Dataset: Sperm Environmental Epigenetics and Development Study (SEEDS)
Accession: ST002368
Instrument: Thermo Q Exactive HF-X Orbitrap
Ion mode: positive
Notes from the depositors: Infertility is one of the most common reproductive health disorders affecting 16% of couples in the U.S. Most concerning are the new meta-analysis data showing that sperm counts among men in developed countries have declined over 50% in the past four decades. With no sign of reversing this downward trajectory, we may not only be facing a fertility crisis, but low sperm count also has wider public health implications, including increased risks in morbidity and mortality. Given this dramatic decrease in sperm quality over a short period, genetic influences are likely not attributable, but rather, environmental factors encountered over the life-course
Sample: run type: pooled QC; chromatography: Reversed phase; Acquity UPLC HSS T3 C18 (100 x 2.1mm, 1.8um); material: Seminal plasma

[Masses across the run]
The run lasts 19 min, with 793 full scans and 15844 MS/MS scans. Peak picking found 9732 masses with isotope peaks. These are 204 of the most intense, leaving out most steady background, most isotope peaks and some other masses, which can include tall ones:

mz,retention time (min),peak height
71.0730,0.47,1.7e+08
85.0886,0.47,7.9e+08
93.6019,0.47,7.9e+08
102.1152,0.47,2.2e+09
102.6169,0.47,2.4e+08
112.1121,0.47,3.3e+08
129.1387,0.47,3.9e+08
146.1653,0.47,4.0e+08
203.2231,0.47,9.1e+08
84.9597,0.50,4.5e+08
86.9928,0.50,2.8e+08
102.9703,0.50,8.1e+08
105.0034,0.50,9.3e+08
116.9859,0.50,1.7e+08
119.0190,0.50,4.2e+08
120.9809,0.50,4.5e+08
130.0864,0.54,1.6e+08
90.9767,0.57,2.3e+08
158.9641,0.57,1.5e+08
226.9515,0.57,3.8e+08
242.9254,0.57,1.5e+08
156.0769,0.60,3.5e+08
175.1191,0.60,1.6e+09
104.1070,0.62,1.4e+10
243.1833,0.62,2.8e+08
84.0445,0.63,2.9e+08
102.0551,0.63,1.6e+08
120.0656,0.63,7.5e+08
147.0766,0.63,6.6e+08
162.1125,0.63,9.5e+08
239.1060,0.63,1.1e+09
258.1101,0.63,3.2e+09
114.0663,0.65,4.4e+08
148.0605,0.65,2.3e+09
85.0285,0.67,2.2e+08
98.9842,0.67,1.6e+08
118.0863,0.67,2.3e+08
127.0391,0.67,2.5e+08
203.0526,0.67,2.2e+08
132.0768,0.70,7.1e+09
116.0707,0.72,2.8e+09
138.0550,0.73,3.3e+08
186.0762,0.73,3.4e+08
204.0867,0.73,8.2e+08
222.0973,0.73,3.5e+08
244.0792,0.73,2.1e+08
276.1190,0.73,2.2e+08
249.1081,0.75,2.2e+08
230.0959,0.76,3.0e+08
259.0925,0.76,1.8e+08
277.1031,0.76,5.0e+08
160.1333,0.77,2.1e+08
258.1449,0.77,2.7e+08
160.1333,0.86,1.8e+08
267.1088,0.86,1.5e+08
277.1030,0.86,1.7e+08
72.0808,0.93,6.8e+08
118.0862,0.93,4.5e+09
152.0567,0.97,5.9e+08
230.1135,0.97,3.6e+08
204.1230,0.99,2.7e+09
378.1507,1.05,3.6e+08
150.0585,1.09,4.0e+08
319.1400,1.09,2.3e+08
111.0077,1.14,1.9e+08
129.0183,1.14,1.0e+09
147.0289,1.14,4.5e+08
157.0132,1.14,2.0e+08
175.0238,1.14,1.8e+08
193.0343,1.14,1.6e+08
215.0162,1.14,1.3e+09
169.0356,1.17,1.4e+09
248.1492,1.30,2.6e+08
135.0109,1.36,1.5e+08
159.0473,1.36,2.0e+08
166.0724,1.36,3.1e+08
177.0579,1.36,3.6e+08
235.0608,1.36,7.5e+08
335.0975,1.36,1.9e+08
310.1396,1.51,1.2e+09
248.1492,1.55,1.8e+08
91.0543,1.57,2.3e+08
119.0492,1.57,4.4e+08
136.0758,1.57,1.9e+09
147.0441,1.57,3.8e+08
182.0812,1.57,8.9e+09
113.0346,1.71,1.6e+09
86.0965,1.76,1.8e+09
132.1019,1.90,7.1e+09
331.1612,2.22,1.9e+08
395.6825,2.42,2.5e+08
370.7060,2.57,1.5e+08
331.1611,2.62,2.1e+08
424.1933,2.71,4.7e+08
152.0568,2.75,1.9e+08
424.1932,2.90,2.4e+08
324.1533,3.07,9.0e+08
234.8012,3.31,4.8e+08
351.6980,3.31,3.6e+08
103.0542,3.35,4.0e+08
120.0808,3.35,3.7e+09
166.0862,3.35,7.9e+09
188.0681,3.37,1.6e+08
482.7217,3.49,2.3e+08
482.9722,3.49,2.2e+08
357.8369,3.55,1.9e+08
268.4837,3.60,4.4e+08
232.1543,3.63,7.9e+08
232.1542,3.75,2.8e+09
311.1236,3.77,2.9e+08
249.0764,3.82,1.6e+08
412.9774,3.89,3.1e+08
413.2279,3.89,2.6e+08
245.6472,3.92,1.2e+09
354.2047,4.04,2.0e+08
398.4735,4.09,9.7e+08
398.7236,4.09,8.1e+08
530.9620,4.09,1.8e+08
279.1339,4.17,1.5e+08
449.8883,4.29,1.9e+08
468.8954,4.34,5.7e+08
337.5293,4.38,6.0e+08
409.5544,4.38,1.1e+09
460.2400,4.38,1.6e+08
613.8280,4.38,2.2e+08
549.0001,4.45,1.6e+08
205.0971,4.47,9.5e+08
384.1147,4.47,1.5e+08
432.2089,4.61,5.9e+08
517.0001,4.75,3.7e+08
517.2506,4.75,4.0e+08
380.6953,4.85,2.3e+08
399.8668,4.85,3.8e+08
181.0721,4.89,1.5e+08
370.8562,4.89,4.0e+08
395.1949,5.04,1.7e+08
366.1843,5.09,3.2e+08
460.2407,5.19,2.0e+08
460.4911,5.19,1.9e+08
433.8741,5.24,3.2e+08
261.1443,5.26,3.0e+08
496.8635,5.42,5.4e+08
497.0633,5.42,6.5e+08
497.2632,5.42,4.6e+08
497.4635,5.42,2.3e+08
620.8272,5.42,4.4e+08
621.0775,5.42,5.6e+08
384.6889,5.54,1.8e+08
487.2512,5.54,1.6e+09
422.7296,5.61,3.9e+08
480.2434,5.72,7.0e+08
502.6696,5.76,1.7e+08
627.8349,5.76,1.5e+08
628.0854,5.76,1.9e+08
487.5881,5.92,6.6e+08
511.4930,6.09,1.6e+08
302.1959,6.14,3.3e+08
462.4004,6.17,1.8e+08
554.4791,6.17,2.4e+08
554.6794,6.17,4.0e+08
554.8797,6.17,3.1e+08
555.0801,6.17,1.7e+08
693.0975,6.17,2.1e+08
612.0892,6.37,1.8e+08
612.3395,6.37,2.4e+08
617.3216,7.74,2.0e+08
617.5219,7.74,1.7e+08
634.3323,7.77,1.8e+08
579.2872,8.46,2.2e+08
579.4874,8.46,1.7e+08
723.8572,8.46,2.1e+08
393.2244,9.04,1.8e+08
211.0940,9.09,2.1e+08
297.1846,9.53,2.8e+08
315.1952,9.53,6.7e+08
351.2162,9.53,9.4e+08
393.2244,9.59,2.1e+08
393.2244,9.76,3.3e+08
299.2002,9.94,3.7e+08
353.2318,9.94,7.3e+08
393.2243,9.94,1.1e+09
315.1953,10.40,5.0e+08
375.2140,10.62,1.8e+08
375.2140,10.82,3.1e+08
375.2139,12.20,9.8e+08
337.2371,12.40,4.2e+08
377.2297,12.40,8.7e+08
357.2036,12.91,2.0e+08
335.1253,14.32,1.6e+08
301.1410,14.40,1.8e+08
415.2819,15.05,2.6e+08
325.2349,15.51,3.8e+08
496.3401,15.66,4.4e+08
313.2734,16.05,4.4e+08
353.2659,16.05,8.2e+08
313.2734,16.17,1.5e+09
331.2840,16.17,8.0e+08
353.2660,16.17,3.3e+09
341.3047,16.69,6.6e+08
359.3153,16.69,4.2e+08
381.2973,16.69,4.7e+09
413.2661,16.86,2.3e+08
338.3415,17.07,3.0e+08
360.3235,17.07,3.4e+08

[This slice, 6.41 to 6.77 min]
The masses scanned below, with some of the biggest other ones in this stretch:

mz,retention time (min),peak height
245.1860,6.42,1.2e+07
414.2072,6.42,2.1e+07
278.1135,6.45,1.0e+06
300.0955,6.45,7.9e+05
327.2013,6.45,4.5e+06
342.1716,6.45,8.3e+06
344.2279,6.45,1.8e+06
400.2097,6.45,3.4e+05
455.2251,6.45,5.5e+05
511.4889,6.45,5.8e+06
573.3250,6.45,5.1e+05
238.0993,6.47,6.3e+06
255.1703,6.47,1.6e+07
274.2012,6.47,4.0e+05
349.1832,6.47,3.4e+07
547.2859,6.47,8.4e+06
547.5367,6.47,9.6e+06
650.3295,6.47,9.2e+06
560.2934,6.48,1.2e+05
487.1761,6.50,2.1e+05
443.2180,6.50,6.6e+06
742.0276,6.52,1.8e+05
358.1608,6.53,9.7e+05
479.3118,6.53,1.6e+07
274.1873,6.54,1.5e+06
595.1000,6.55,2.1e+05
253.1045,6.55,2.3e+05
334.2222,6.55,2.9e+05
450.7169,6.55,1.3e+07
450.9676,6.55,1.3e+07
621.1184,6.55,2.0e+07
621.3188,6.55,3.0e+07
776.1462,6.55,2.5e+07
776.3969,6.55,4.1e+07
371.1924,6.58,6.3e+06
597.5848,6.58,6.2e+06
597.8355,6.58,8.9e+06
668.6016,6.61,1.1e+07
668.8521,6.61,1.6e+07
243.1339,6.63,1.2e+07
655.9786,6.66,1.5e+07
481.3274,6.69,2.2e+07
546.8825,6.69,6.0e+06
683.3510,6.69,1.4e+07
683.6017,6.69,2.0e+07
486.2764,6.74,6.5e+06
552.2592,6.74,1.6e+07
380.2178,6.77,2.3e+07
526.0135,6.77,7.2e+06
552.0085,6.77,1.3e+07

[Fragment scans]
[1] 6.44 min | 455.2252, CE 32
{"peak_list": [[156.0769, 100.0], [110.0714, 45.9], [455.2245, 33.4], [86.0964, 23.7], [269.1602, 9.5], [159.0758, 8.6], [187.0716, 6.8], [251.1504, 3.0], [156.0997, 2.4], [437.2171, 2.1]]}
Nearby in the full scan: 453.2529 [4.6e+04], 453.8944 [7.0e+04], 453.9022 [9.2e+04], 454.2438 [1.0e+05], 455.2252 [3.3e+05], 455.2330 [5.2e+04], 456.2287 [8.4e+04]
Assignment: Ion C19H31N6O7+, likely [M+H]+ of C19H30N6O7; structure open. (p = 0.99).
Fragment ions: 455.2245 C19H31N6O7+ precursor; 187.0716 C7H11N2O4+; 159.0758 C6H11N2O3+; 156.0769 C6H10N3O2+; 110.0714 C5H8N3+; 86.0964 C5H12N+
Candidates for C19H30N6O7 [M+H]+, with the chance of each: CCC(C)C(NC(=O)CNC(=O)C(N)CCC(=O)O)C(=O)NC(Cc1cnc[nH]1)C(=O)O (in silico): 0.12; CC(C)CC(NC(=O)CNC(=O)C(N)CCC(=O)O)C(=O)NC(Cc1cnc[nH]1)C(=O)O (in silico): 0.04; not listed: 0.84

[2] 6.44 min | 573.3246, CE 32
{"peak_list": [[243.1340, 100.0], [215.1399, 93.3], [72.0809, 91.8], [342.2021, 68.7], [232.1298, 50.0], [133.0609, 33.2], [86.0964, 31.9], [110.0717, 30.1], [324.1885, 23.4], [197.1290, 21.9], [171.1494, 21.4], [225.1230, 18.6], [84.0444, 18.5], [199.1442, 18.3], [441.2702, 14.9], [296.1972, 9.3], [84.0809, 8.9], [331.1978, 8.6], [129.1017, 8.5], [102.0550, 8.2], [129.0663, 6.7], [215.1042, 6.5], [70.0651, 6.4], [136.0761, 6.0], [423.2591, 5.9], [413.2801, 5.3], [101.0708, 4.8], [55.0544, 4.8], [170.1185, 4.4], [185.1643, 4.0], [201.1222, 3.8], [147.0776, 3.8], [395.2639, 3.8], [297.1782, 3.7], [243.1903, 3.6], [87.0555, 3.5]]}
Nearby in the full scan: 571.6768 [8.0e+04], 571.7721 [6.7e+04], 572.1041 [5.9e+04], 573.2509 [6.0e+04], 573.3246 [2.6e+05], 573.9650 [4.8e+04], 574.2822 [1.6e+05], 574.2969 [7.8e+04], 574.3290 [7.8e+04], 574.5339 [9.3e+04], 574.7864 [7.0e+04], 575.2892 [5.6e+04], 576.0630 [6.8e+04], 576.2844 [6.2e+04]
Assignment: Ion C25H45N6O9+, likely [M+H]+ of C25H44N6O9; structure open. (p = 1.00).
Fragment ions: 441.2702 C21H37N4O6+; 342.2021 C16H28N3O5+; 331.1978 C14H27N4O5+; 324.1885 C11H26N5O6+; 296.1972 C15H26N3O3+; 243.1340 C11H19N2O4+; 232.1298 C9H18N3O4+; 225.1230 C11H17N2O3+; 215.1399 C10H19N2O3+; 215.1042 C10H11N6+; 199.1442 C10H19N2O2+; 197.1290 C10H17N2O2+; 171.1494 C9H19N2O+; 170.1185 C9H16NO2+; 136.0761 C8H10NO+; 133.0609 C4H9N2O3+; 129.1017 C6H13N2O+; 129.0663 C5H9N2O2+; 110.0717 C5H8N3+; 102.0550 C4H8NO2+; 101.0708 C4H9N2O+; 86.0964 C5H12N+; 84.0809 C5H10N+; 84.0444 C4H6NO+; 72.0809 C4H10N+; 70.0651 C4H8N+; 55.0544 C4H7+
Candidates for C25H44N6O9 [M+H]+, with the chance of each: CC(C)CC(NC(=O)C(N)CCC(=O)O)C(=O)NC(C(=O)NC(C(=O)NC(CC(N)=O)C(=O)O)C(C)C)C(C)C (in silico): 0.15; not listed: 0.85

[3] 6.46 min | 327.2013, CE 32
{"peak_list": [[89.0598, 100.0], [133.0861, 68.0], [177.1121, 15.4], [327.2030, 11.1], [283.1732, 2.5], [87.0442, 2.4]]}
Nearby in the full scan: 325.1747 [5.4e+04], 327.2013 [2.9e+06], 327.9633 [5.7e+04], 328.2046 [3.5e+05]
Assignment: Ion formula C14H31O8+; adduct and structure open. (p = 1.00). Likely class: Organooxygen compounds.
Fragment ions: 327.2030 C14H31O8+ precursor; 177.1121 C8H17O4+; 133.0861 C6H13O3+; 89.0598 C4H9O2+

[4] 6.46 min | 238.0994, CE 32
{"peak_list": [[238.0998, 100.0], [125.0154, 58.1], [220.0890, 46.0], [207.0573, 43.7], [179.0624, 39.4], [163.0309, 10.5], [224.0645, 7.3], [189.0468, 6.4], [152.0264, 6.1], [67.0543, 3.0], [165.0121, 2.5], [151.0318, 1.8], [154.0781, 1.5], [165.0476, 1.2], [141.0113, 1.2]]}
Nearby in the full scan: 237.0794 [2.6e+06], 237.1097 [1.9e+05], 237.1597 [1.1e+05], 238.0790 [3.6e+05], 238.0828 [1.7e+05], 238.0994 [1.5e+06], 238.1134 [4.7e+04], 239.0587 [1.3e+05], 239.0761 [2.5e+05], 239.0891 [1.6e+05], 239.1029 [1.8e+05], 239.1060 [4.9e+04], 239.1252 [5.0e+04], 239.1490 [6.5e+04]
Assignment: Best structure, with high confidence: Ketamine, CNC1(c2ccccc2Cl)CCCCC1=O (C13H16ClNO, [M+H]+). (p = 0.95).
Fragment ions: 238.0998 C13H17ClNO+ precursor; 220.0890 C13H15ClN+ loss of H2O; 207.0573 C12H12ClO+ loss of CH5N; 189.0468 C12H10Cl+; 179.0624 C11H12Cl+ loss of C2H5NO; 163.0309 C10H8Cl+ loss of C3H9NO; 152.0264 C8H7ClN+ loss of C5H10O; 125.0154 C7H6Cl+ chlorobenzyl; 67.0543 C5H7+
Candidates for C13H16ClNO [M+H]+, with the chance of each: Ketamine, CNC1(c2ccccc2Cl)CCCCC1=O: 0.95; not listed: 0.05

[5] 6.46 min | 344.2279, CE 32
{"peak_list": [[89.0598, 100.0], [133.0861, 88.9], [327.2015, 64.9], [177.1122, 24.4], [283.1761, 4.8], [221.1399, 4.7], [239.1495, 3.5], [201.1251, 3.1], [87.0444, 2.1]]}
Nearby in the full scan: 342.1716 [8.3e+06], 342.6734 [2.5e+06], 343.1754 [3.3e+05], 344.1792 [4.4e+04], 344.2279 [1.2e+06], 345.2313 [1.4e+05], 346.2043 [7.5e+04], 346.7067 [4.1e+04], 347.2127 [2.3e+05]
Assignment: Best structure, with high confidence: heptaethylene glycol, OCCOCCOCCOCCOCCOCCOCCO (C14H30O8, [M+NH4]+). (p = 0.96).
Fragment ions: 327.2015 C14H31O8+ loss of NH3; 283.1761 C12H27O7+ (piece *OCCOCCOCCOCCOCCOCCO); 177.1122 C8H17O4+ (piece *CCOCCOCCOCCO); 133.0861 C6H13O3+ (piece *CCOCCOCCO); 89.0598 C4H9O2+ (piece *CCOCCO)
Candidates for C14H30O8 [M+NH4]+, with the chance of each: heptaethylene glycol, OCCOCCOCCOCCOCCOCCOCCO: 0.96; not listed: 0.04

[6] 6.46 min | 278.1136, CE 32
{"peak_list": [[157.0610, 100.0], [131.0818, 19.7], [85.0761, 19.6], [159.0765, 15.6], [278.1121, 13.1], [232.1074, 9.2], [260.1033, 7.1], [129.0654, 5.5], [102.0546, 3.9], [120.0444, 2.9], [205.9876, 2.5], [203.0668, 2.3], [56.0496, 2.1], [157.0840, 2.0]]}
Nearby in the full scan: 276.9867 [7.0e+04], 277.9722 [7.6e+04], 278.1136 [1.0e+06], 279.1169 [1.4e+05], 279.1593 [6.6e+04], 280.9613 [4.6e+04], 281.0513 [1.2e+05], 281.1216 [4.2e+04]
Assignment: Ion C13H16N3O4+, likely [M+H]+ of C13H15N3O4; structure open. (p = 0.99).
Fragment ions: 278.1121 C13H16N3O4+ precursor; 260.1033 C13H14N3O3+ loss of H2O; 232.1074 C12H14N3O2+ loss of CH2O2; 159.0765 C6H11N2O3+; 157.0610 C6H9N2O3+; 131.0818 C5H11N2O2+; 129.0654 C5H9N2O2+; 85.0761 C4H9N2+
Candidates for C13H15N3O4 [M+H]+, with the chance of each: O=C(O)CN1CCN(C(=O)Nc2ccccc2)CC1=O (in silico): 0.21; not listed: 0.79

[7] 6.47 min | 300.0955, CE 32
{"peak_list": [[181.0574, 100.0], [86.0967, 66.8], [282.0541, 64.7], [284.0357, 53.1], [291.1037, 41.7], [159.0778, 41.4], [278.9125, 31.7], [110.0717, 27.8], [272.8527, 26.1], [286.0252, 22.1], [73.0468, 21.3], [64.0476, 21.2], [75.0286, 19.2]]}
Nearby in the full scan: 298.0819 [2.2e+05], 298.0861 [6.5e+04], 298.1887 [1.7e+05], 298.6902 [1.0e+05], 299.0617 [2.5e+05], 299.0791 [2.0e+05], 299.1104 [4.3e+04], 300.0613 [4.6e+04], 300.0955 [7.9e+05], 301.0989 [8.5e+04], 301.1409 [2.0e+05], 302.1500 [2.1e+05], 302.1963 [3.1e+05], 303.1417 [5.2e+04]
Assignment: Appears at about the same time as scan 6, and the two masses fit one molecule, C13H15N3O4, as [M+H]+ there and [M+Na]+ here. From this scan alone: By mass alone: 110.0717 C5H8N3+, 86.0967 C5H12N+. Possible markers: 110.0717 (histidine immonium), 86.0967 (leucine or isoleucine immonium).

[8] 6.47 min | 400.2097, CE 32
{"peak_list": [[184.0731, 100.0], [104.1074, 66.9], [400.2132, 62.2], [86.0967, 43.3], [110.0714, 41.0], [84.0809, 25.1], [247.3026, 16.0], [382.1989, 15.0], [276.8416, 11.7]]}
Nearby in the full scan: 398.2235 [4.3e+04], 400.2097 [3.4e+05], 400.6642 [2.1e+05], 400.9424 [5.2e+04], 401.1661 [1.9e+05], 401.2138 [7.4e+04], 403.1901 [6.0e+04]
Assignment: Losses from the precursor: H2O to 382.1989. By mass alone: 110.0714 C5H8N3+, 104.1074 C5H14NO+, 86.0967 C5H12N+, 84.0809 C5H10N+. Possible markers: 110.0714 (histidine immonium), 104.1074 (choline), 84.0809 (lysine or pipecolate immonium).

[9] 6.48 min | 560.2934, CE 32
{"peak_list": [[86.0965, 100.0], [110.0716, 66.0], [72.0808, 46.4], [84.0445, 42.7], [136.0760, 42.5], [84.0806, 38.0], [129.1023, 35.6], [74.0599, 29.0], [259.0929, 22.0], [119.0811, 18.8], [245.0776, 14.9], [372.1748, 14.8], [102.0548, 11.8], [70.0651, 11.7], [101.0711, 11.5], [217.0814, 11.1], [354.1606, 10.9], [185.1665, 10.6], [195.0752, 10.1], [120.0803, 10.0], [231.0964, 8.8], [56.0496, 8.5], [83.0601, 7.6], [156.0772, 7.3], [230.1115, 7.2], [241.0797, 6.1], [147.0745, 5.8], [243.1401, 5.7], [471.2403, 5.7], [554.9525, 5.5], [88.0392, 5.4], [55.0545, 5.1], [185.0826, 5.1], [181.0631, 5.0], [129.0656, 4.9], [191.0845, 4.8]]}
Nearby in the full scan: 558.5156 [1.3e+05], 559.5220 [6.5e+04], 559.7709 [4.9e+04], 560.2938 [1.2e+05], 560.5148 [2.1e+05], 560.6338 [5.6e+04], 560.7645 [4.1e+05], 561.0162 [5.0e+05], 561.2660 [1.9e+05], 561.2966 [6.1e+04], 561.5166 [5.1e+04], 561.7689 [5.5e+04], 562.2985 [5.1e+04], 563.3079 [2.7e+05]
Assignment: Ion C24H42N5O10+, likely [M+H]+ of C24H41N5O10; structure open. (p = 0.94).
Fragment ions: 259.0929 C10H15N2O6+; 245.0776 C9H13N2O6+; 217.0814 C8H13N2O5+; 195.0752 C7H9N5O2+•; 185.0826 C10H9N4+; 156.0772 C6H10N3O2+; 136.0760 C8H10NO+; 129.1023 C6H13N2O+; 129.0656 C5H9N2O2+; 120.0803 C8H10N+; 119.0811 C4H11N2O2+; 110.0716 C5H8N3+; 102.0548 C4H8NO2+; 101.0711 C4H9N2O+; 88.0392 C3H6NO2+; 86.0965 C5H12N+; 84.0806 C5H10N+; 84.0445 C4H6NO+; 83.0601 C4H7N2+; 74.0599 C3H8NO+; 72.0808 C4H10N+; 70.0651 C4H8N+; 56.0496 C3H6N+; 55.0545 C4H7+

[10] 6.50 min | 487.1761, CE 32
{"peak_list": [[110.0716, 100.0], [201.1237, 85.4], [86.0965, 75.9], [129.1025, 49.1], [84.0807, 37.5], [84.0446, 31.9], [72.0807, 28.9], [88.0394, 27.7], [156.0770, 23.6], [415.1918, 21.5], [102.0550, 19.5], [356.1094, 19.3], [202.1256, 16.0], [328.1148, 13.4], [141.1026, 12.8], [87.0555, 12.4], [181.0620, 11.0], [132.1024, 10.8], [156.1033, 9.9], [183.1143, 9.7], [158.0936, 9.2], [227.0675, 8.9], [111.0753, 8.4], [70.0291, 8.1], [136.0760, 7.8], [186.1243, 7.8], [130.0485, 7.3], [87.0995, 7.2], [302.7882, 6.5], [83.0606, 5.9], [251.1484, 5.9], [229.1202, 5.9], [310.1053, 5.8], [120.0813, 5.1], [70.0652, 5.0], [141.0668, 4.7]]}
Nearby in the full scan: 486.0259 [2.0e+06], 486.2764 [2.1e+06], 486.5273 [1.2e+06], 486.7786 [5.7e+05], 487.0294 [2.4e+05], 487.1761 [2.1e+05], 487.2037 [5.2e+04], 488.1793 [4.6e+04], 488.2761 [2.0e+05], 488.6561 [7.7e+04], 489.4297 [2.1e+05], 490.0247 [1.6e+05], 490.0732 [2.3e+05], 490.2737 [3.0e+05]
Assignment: By mass alone: 156.0770 C6H10N3O2+, 141.1026 C7H13N2O+, 136.0760 C8H10NO+, 132.1024 C6H14NO2+, 129.1025 C6H13N2O+, 120.0813 C8H10N+, 110.0716 C5H8N3+, 102.0550 C4H8NO2+, 88.0394 C3H6NO2+, 87.0555 C3H7N2O+, 86.0965 C5H12N+, 84.0807 C5H10N+, 84.0446 C4H6NO+, 83.0606 C4H7N2+, 72.0807 C4H10N+, 70.0291 C3H4NO+. Possible markers: 110.0716 (histidine immonium), 86.0965 (leucine or isoleucine immonium), 84.0807 (lysine or pipecolate immonium). The spectrum may be mixed.

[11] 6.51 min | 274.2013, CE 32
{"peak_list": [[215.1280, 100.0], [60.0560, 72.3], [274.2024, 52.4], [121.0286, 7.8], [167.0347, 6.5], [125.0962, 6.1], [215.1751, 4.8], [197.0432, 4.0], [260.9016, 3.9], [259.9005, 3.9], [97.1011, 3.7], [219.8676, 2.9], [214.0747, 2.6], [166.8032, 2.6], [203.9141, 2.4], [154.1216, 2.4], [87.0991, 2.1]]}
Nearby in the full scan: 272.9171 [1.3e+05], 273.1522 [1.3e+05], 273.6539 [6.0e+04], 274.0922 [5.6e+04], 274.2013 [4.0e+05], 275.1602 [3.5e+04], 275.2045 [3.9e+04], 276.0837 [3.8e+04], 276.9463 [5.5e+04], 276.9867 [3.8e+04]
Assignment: Best ion formula, uncertain: C14H28NO4+. (p = 0.59).
Fragment ions: 274.2024 C14H28NO4+ precursor; 215.1280 C11H19O4+ loss of C3H9N; 125.0962 C8H13O+; 121.0286 C7H5O2+
Candidates for C14H28NO4 [M]+, with the chance of each: 2-(8-carboxyoctanoyloxy)ethyl-trimethylazanium, C[N+](C)(C)CCOC(=O)CCCCCCCC(=O)O (in silico): 0.09; 2-(8-methoxy-8-oxooctanoyl)oxyethyl-trimethylazanium, COC(=O)CCCCCCC(=O)OCC[N+](C)(C)C: 0.05; not listed: 0.86

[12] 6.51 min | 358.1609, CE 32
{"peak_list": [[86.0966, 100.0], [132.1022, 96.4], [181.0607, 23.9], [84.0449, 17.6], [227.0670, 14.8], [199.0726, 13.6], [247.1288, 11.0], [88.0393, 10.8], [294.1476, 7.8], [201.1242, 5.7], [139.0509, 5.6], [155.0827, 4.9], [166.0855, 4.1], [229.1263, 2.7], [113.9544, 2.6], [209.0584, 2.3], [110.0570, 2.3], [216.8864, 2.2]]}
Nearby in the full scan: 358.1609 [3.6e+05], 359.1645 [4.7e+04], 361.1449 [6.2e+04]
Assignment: Ion C15H24N3O7+, likely [M+H]+ of C15H23N3O7; structure open. (p = 0.91).
Fragment ions: 247.1288 C10H19N2O5+; 227.0670 C9H11N2O5+; 201.1242 C9H17N2O3+; 181.0607 C8H9N2O3+; 166.0855 C9H12NO2+; 139.0509 C6H7N2O2+; 132.1022 C6H14NO2+; 88.0393 C3H6NO2+; 86.0966 C5H12N+; 84.0449 C4H6NO+
Candidates for C15H23N3O7 [M+H]+, with the chance of each: CCC(C)C(NC(=O)C(CC(=O)O)NC(=O)C1CCC(=O)N1)C(=O)O (in silico): 0.14; not listed: 0.86

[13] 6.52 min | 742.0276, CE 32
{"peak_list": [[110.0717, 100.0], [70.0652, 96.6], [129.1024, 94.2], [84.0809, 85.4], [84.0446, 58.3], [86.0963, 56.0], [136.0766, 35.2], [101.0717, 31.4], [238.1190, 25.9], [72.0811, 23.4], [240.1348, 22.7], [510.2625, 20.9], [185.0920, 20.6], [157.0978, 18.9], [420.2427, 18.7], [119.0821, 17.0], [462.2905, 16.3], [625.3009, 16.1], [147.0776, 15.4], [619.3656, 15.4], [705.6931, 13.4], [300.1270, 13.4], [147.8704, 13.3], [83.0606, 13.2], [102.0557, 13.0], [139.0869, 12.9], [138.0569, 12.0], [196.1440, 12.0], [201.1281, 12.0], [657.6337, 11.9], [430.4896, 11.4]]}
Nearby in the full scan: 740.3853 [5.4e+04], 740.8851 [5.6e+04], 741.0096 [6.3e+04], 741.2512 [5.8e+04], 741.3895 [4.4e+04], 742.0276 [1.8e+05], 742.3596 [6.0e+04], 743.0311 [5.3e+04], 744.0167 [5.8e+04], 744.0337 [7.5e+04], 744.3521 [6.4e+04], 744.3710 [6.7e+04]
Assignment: By mass alone: 157.0978 C7H13N2O2+, 139.0869 C7H11N2O+, 129.1024 C6H13N2O+, 119.0821 C4H11N2O2+, 110.0717 C5H8N3+, 86.0963 C5H12N+, 84.0809 C5H10N+, 84.0446 C4H6NO+, 83.0606 C4H7N2+, 72.0811 C4H10N+, 70.0652 C4H8N+. Possible markers: 110.0717 (histidine immonium), 86.0963 (leucine or isoleucine immonium), 84.0809 (lysine or pipecolate immonium).

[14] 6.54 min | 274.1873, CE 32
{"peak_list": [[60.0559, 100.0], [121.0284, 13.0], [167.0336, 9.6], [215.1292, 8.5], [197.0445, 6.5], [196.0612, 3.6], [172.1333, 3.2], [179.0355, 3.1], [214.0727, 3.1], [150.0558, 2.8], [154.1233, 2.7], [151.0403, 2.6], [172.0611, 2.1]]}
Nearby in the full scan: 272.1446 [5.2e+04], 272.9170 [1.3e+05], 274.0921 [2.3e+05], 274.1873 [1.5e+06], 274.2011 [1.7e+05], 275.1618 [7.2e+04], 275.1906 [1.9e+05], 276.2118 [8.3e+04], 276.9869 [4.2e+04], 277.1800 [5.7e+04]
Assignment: Unassigned.

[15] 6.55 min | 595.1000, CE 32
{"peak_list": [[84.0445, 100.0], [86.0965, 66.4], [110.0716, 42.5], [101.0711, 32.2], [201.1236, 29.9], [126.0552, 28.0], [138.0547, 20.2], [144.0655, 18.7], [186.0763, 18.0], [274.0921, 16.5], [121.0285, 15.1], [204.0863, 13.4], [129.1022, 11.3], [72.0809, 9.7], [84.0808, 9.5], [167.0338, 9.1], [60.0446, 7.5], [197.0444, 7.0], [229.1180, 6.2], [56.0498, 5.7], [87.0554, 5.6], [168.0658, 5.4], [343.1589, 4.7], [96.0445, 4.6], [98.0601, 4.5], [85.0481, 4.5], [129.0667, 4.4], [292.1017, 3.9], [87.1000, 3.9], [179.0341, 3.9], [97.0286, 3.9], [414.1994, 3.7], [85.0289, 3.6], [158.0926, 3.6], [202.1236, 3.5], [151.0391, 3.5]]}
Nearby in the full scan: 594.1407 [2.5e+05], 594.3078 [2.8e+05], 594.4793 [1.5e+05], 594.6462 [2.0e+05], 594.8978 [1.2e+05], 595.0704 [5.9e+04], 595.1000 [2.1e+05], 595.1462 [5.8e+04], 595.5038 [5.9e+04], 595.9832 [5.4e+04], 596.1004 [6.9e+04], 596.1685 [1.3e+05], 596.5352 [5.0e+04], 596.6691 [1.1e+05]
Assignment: By mass alone: 168.0658 C8H10NO3+, 144.0655 C6H10NO3+, 138.0547 C7H8NO2+, 129.1022 C6H13N2O+, 126.0552 C6H8NO2+, 110.0716 C5H8N3+, 101.0711 C4H9N2O+, 87.0554 C3H7N2O+, 86.0965 C5H12N+, 84.0808 C5H10N+, 84.0445 C4H6NO+, 72.0809 C4H10N+, 60.0446 C2H6NO+, 56.0498 C3H6N+. Possible markers: 110.0716 (histidine immonium), 86.0965 (leucine or isoleucine immonium), 84.0445 (glutamate or glutamine fragment). Formula candidates: C19H23N4O18+, score 0.19. The spectrum may be mixed.

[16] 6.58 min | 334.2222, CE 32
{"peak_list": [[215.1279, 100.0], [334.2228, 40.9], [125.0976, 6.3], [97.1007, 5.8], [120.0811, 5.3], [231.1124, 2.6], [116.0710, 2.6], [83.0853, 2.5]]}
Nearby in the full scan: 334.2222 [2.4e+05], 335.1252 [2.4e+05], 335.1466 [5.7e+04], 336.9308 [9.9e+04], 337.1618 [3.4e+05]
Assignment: The ion is best explained as C16H32NO6+.
Fragment ions: 334.2228 C16H32NO6+ precursor; 215.1279 C11H19O4+; 120.0811 C8H10N+; 97.1007 C7H13+

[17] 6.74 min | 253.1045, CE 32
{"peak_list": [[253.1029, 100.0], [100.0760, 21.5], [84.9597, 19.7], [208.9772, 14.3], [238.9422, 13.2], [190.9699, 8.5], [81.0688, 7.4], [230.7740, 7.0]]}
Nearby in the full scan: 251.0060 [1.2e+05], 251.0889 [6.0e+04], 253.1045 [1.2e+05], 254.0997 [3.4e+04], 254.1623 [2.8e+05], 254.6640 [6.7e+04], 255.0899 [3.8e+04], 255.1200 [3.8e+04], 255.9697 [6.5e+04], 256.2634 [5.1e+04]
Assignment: Likely inorganic or metal-containing ion. This scan alone may not settle the call. (p = 0.78)

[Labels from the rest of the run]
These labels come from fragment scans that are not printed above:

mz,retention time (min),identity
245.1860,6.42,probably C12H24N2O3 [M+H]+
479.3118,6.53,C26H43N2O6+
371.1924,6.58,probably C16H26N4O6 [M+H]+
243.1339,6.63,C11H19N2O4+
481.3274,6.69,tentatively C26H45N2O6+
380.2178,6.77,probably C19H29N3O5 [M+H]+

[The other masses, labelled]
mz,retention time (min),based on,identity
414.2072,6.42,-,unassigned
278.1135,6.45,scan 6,probably C13H15N3O4 [M+H]+
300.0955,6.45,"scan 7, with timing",probably [M+Na]+ of the molecule that gives 278.1135 (C13H15N3O4)
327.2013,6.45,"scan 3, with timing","probably [M+H]+ of the molecule that gives 344.2279 (heptaethylene glycol), usually a lab contaminant"
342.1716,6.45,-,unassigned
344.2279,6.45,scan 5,"heptaethylene glycol, C14H30O8 [M+NH4]+, usually a lab contaminant"
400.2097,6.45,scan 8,unassigned
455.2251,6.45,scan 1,probably C19H30N6O7 [M+H]+
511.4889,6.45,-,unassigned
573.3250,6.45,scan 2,probably C25H44N6O9 [M+H]+
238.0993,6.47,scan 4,"Ketamine, C13H16ClNO [M+H]+"
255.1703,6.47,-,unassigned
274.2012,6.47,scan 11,tentatively C14H28NO4+
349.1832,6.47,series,"likely a PEG-type polymer or detergent, in a series 44.026 Da apart in neutral mass"
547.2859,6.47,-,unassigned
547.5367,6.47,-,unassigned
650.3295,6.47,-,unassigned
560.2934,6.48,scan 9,probably C24H41N5O10 [M+H]+
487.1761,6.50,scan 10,unassigned
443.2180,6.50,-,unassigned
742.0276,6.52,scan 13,unassigned
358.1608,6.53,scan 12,probably C15H23N3O7 [M+H]+
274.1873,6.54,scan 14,unassigned
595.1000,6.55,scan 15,unassigned
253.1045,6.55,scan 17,probably an inorganic or metal-containing ion
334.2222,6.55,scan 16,C16H32NO6+
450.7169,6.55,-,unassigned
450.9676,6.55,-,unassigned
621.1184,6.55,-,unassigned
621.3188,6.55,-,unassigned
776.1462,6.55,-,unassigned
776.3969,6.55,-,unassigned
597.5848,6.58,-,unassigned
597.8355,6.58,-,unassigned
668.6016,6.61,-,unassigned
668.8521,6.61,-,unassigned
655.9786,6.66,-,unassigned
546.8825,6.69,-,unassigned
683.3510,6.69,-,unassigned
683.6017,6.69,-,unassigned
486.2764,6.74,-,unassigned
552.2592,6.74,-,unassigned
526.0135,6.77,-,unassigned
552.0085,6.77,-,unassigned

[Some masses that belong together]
- At 6.45 min, 2 masses probably come from one molecule, heptaethylene glycol (C14H30O8), usually a lab contaminant: 344.2279 [M+NH4]+ and 327.2013 [M+H]+.
- At 6.45 min, 2 masses probably come from one molecule, C13H15N3O4: 278.1135 [M+H]+ and 300.0955 [M+Na]+.